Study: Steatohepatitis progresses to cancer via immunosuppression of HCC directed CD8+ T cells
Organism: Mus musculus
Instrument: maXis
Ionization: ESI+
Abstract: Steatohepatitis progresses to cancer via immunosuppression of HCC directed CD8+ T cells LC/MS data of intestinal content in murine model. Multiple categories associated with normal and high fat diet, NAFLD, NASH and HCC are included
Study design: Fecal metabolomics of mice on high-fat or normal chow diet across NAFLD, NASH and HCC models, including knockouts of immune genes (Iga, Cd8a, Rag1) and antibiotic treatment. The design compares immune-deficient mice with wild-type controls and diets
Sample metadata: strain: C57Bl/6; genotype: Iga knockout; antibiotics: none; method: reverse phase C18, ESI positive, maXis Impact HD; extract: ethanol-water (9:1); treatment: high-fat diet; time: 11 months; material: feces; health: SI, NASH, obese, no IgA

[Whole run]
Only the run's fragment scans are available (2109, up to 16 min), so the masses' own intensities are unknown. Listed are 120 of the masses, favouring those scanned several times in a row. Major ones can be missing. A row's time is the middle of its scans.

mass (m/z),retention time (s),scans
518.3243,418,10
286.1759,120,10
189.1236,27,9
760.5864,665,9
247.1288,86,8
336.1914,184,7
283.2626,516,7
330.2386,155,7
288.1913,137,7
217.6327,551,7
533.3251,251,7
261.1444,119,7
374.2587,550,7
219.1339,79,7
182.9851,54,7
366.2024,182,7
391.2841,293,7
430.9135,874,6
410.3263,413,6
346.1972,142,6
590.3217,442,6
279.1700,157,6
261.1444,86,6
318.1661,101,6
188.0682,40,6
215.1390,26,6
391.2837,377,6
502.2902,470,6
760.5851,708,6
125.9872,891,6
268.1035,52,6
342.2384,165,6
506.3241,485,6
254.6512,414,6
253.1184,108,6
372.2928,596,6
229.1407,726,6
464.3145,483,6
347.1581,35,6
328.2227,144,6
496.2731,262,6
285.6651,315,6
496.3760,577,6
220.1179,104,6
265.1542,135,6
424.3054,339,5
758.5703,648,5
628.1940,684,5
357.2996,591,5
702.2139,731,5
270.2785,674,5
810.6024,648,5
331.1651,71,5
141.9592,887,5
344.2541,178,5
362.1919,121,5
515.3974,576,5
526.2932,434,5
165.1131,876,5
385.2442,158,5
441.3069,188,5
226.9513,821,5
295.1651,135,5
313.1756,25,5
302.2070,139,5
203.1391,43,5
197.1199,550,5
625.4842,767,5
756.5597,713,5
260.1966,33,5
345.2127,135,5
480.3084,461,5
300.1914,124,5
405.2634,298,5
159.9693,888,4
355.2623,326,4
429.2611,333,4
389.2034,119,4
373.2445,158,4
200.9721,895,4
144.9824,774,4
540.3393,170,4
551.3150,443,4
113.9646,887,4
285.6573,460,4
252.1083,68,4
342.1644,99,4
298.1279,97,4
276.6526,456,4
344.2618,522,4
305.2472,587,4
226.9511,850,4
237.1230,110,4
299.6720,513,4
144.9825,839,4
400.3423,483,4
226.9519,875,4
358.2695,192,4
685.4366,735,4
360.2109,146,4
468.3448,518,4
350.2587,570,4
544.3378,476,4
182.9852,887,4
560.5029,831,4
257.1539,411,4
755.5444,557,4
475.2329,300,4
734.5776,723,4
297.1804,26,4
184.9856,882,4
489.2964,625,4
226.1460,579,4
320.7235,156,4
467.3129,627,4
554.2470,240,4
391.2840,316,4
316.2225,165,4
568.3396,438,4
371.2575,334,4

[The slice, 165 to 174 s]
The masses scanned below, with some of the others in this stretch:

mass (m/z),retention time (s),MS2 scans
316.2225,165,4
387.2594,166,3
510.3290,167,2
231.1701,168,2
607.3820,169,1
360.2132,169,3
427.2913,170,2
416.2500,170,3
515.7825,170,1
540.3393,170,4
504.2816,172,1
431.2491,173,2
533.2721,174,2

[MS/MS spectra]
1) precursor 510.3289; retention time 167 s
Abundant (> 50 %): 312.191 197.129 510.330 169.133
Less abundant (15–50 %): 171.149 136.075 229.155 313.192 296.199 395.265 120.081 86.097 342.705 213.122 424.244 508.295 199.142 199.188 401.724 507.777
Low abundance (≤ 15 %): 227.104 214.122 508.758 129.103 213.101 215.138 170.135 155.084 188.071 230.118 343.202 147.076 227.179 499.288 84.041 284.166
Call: The ion is C25H44N5O6+. (p = 0.99). Class: Polypeptides.
Annotated peaks:
86.097: C5H12N+
120.081: C8H10N+
129.103: C6H13N2O+
136.075: C6H8N4+•
147.076: C5H11N2O3+
188.071: C11H10NO2+
197.129: C10H17N2O2+
213.122: C8H15N5O2+•
214.122: C12H14N4+•
227.104: C10H15N2O4+
229.155: C11H21N2O3+
230.118: C14H16NO2+
296.199: C15H26N3O3+
395.265: C20H35N4O4+
424.244: C21H34N3O6+ (loss of C4H10N2)
510.330: C25H44N5O6+ precursor

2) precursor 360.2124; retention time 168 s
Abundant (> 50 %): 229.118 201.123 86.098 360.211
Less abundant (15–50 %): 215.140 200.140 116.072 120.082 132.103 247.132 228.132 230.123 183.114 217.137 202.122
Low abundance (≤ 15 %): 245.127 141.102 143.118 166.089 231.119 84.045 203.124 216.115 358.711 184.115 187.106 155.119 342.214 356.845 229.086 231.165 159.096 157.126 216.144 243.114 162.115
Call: Fragments with one fitting formula: 155.119 C8H15N2O+, 132.103 C6H14NO2+, 116.072 C5H10NO2+, 86.098 C5H12N+, 84.045 C4H6NO+. Often a marker: 86.098 (leucine or isoleucine immonium); isomers are possible.

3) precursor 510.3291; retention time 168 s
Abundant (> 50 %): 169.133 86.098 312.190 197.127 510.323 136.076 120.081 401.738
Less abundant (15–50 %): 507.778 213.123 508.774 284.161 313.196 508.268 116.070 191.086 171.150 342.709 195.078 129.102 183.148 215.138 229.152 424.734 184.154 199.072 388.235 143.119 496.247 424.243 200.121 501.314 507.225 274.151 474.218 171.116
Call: Fragments with one fitting formula: 171.150 C9H19N2O+, 143.119 C7H15N2O+, 120.081 C8H10N+, 116.070 C5H10NO2+. Often a marker: 120.081 (phenylalanine immonium); isomers are possible.

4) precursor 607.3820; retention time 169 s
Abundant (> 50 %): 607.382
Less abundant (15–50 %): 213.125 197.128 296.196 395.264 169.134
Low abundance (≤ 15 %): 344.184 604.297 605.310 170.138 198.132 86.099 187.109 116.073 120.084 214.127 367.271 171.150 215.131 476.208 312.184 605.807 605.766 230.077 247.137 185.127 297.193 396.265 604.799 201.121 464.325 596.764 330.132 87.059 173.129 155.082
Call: [M+H]+ of C30H50N6O7; a weak lead is CC(C)C(NC(=O)C1CCCN1)C(=O)NC(C(=O)NC(C(=O)N1CCCC1C(=O)N1CCCC1C(=O)O)C(C)C)C(C)C or something close to it. (p = 0.60). Class: Polypeptides.
Annotated peaks:
169.134: C9H17N2O+
171.150: C9H19N2O+
187.109: C8H15N2O3+
197.128: C8H15N5O+•
213.125: C10H17N2O3+
312.184: C17H22N5O+
344.184: C15H26N3O6+
464.325: C24H42N5O4+
607.382: C30H51N6O7+ precursor

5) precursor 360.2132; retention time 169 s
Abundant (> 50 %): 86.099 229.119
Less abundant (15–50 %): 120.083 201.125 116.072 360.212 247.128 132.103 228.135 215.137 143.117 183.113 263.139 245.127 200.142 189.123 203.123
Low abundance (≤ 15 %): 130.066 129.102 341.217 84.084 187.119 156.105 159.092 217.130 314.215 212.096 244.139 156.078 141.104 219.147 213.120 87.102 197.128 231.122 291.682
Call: Ion formula probably C16H30N3O6+. (p = 0.56).
Ranked candidates for C16H29N3O6 [M+H]+:
14% Leu-Asp-Leu, CC(C)CC(N)C(=O)NC(CC(=O)O)C(=O)NC(CC(C)C)C(=O)O
7% Ile-Asp-Ile, CCC(C)C(N)C(=O)NC(CC(=O)O)C(=O)NC(C(=O)O)C(C)CC
6% Asp-Ile-Leu, CCC(C)C(NC(=O)C(N)CC(=O)O)C(=O)NC(CC(C)C)C(=O)O
6% Leu-Asp-Ile, CCC(C)C(NC(=O)C(CC(=O)O)NC(=O)C(N)CC(C)C)C(=O)O
6% Asp-Ile-Ile, CCC(C)C(NC(=O)C(NC(=O)C(N)CC(=O)O)C(C)CC)C(=O)O
61% none of these
Annotated peaks:
116.072: C5H10NO2+
129.102: C6H13N2O+
130.066: C9H8N+
132.103: C6H14NO2+
141.104: C7H13N2O+
156.078: C6H10N3O2+
159.092: C10H11N2+
183.113: C9H15N2O2+
189.123: C8H17N2O3+
201.125: C9H17N2O3+
212.096: C13H12N2O+•
228.135: C10H18N3O3+
229.119: C10H17N2O4+
263.139: C14H19N2O3+
360.212: C16H30N3O6+ precursor

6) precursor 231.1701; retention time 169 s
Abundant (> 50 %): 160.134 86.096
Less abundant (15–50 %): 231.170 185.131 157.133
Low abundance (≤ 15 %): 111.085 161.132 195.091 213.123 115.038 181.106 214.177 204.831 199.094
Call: C11H23N2O3+; most likely C11H22N2O3 as [M+H]+. No structure assigned. A better scan would help confirm this. (p = 0.85).
Annotated peaks:
86.096: C5H12N+
160.134: C8H18NO2+ (loss of C3H5NO)
231.170: C11H23N2O3+ precursor

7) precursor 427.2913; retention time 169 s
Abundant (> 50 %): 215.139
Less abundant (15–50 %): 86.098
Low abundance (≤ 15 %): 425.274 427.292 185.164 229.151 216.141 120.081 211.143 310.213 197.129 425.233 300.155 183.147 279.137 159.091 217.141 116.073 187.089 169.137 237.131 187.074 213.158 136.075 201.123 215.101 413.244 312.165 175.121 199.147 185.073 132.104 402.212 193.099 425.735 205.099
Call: C21H39N4O5+; most likely C21H38N4O5 as [M+H]+. No structure assigned. (p = 0.92). Class: Polypeptides. A better scan would help confirm this.
Ranked candidates for C21H38N4O5 [M+H]+:
8% CC(C)CC(NC(=O)C(N)C(C)C)C(=O)N1CCCC1C(=O)NC(C(=O)O)C(C)C
4% CCC(C)C(NC(=O)C(N)C(C)C)C(=O)N1CCCC1C(=O)NC(C(=O)O)C(C)C (in silico)
4% CC(C)CC(N)C(=O)NC(C(=O)N1CCCC1C(=O)NC(C(=O)O)C(C)C)C(C)C (in silico)
84% none of these
Annotated peaks:
120.081: C8H10N+
197.129: C10H17N2O2+
215.139: C10H19N2O3+
300.155: C13H22N3O5+
310.213: C16H28N3O3+
427.292: C21H39N4O5+ precursor

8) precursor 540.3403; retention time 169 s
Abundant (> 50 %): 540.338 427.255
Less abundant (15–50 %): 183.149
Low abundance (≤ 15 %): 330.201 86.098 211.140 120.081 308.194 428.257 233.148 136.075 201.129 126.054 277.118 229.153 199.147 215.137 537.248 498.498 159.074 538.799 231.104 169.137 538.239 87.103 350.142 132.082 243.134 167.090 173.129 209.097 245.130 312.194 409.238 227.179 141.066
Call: C26H46N5O7+; most likely C26H45N5O7 as [M+H]+. No structure assigned. (p = 0.82). Class: Polypeptides. A better scan would help confirm this.
Ranked candidates for C26H45N5O7 [M+H]+:
9% CCC(C)C(N)C(=O)N1CCCC1C(=O)N1CCCC1C(=O)NC(CC(C)C)C(=O)NC(C(=O)O)C(C)O
4% CCC(C)C(N)C(=O)N1CCCC1C(=O)N1CCCC1C(=O)NC(C(=O)NC(C(=O)O)C(C)O)C(C)CC (in silico)
87% none of these
Annotated peaks:
120.081: C8H10N+
126.054: C4H6N4O+•
132.082: C9H10N+
136.075: C6H8N4+•
141.066: C6H9N2O2+
173.129: C8H17N2O2+
201.129: C14H17O+
209.097: C15H13O+
245.130: C14H17N2O2+
308.194: C11H26N5O5+
330.201: C10H28N5O7+
427.255: C20H35N4O6+
540.338: C26H46N5O7+ precursor

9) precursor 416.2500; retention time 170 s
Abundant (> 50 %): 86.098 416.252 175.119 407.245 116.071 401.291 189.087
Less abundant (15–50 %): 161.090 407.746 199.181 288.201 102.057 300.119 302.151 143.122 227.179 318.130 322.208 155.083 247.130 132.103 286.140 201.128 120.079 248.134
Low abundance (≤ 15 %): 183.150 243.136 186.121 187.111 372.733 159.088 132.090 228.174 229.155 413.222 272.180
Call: Fragments with one fitting formula: 132.103 C6H14NO2+, 116.071 C5H10NO2+.

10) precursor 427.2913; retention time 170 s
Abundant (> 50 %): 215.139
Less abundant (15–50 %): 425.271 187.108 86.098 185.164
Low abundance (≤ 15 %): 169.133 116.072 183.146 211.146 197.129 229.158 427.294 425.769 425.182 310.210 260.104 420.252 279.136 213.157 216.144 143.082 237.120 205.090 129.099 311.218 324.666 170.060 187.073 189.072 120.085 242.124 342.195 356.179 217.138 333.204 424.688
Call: C21H39N4O5+; most likely C21H38N4O5 as [M+H]+. No structure assigned. A better scan would help confirm this. (p = 0.90).
Annotated peaks:
86.098: C5H12N+
116.072: C5H10NO2+
143.082: C6H11N2O2+
169.133: C9H17N2O+
187.108: C8H15N2O3+
197.129: C10H17N2O2+
215.139: C10H19N2O3+
229.158: C14H19N3+•
237.120: C7H17N4O5+
427.294: C21H39N4O5+ precursor

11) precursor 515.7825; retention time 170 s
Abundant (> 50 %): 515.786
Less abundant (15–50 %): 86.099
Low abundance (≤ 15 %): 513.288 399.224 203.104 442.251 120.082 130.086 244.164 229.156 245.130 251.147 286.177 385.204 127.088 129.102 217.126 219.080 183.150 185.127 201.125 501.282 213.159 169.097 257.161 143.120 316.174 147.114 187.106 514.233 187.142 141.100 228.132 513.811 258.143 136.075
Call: Fragments with one fitting formula: 147.114 C6H15N2O2+, 120.082 C8H10N+. Often a marker: 120.082 (phenylalanine immonium); isomers are possible.

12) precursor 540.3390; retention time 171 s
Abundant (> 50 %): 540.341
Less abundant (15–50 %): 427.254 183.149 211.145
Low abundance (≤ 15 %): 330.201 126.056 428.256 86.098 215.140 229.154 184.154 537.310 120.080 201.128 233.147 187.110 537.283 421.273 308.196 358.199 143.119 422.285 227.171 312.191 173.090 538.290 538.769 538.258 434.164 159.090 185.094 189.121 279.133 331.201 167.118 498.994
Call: C26H46N5O7+; most likely C26H45N5O7 as [M+H]+. No structure assigned. (p = 0.76).
Ranked candidates for C26H45N5O7 [M+H]+:
28% CCC(C)C(N)C(=O)N1CCCC1C(=O)N1CCCC1C(=O)NC(CC(C)C)C(=O)NC(C(=O)O)C(C)O
9% CCC(C)C(N)C(=O)N1CCCC1C(=O)N1CCCC1C(=O)NC(C(=O)NC(C(=O)O)C(C)O)C(C)CC (in silico)
63% none of these
Annotated peaks:
86.098: C5H12N+
120.080: C8H10N+
126.056: C6H8NO2+
143.119: C7H15N2O+
167.118: C9H15N2O+
201.128: C14H17O+
211.145: C11H19N2O2+
215.140: C10H19N2O3+
330.201: C10H28N5O7+
358.199: C16H28N3O6+
421.273: C23H37N2O5+
540.341: C26H46N5O7+ precursor

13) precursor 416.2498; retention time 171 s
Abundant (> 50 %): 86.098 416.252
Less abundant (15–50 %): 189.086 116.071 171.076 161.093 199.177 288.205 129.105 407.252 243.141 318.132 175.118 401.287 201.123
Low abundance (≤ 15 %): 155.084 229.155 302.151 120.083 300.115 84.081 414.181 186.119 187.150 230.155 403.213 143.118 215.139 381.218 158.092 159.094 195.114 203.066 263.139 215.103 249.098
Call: Fragments with one fitting formula: 161.093 C6H13N2O3+, 116.071 C5H10NO2+, 84.081 C5H10N+.

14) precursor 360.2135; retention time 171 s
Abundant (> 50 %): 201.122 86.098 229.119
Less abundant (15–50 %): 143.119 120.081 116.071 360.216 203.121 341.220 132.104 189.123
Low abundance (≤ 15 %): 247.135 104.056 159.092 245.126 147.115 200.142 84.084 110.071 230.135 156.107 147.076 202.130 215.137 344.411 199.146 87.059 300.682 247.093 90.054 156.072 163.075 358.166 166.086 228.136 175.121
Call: Ion formula probably C16H30N3O6+.

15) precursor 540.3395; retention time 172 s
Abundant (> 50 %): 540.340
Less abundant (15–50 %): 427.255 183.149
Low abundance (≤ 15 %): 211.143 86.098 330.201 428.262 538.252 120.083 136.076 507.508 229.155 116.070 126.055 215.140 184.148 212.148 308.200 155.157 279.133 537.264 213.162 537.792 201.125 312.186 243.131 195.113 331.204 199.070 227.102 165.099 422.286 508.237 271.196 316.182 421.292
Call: C26H46N5O7+; most likely C26H45N5O7 as [M+H]+. No structure assigned. (p = 0.85). Class: Polypeptides.
Ranked candidates for C26H45N5O7 [M+H]+:
11% CCC(C)C(N)C(=O)N1CCCC1C(=O)N1CCCC1C(=O)NC(CC(C)C)C(=O)NC(C(=O)O)C(C)O
5% CCC(C)C(N)C(=O)N1CCCC1C(=O)N1CCCC1C(=O)NC(C(=O)NC(C(=O)O)C(C)O)C(C)CC (in silico)
84% none of these
Annotated peaks:
116.070: C5H10NO2+
126.055: C6H8NO2+
136.076: C8H10NO+
165.099: C4H13N4O3+
195.113: C10H15N2O2+
201.125: C9H17N2O3+
211.143: C9H17N5O+•
215.140: C10H19N2O3+
229.155: C11H21N2O3+
243.131: C6H19N4O6+
308.200: C18H28O4+•
316.182: C9H26N5O7+
330.201: C10H28N5O7+
421.292: C20H41N2O7+
422.286: C19H40N3O7+
427.255: C20H35N4O6+
540.340: C26H46N5O7+ precursor

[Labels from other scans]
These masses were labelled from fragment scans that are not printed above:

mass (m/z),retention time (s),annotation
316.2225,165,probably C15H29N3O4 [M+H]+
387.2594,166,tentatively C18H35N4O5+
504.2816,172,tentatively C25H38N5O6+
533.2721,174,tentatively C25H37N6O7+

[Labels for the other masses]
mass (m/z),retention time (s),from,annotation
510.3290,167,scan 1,C25H44N5O6+
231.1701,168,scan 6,probably C11H22N2O3 [M+H]+
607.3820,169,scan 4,"tentatively CC(C)C(NC(=O)C1CCCN1)C(=O)NC(C(=O)NC(C(=O)N1CCCC1C(=O)N1CCCC1C(=O)O)C(C)C)C(C)C or an isomer, C30H50N6O7 [M+H]+"
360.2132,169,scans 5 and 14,tentatively C16H30N3O6+
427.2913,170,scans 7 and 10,probably C21H38N4O5 [M+H]+
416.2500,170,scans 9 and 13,unassigned
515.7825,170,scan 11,unassigned
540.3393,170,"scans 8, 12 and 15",probably C26H45N5O7 [M+H]+
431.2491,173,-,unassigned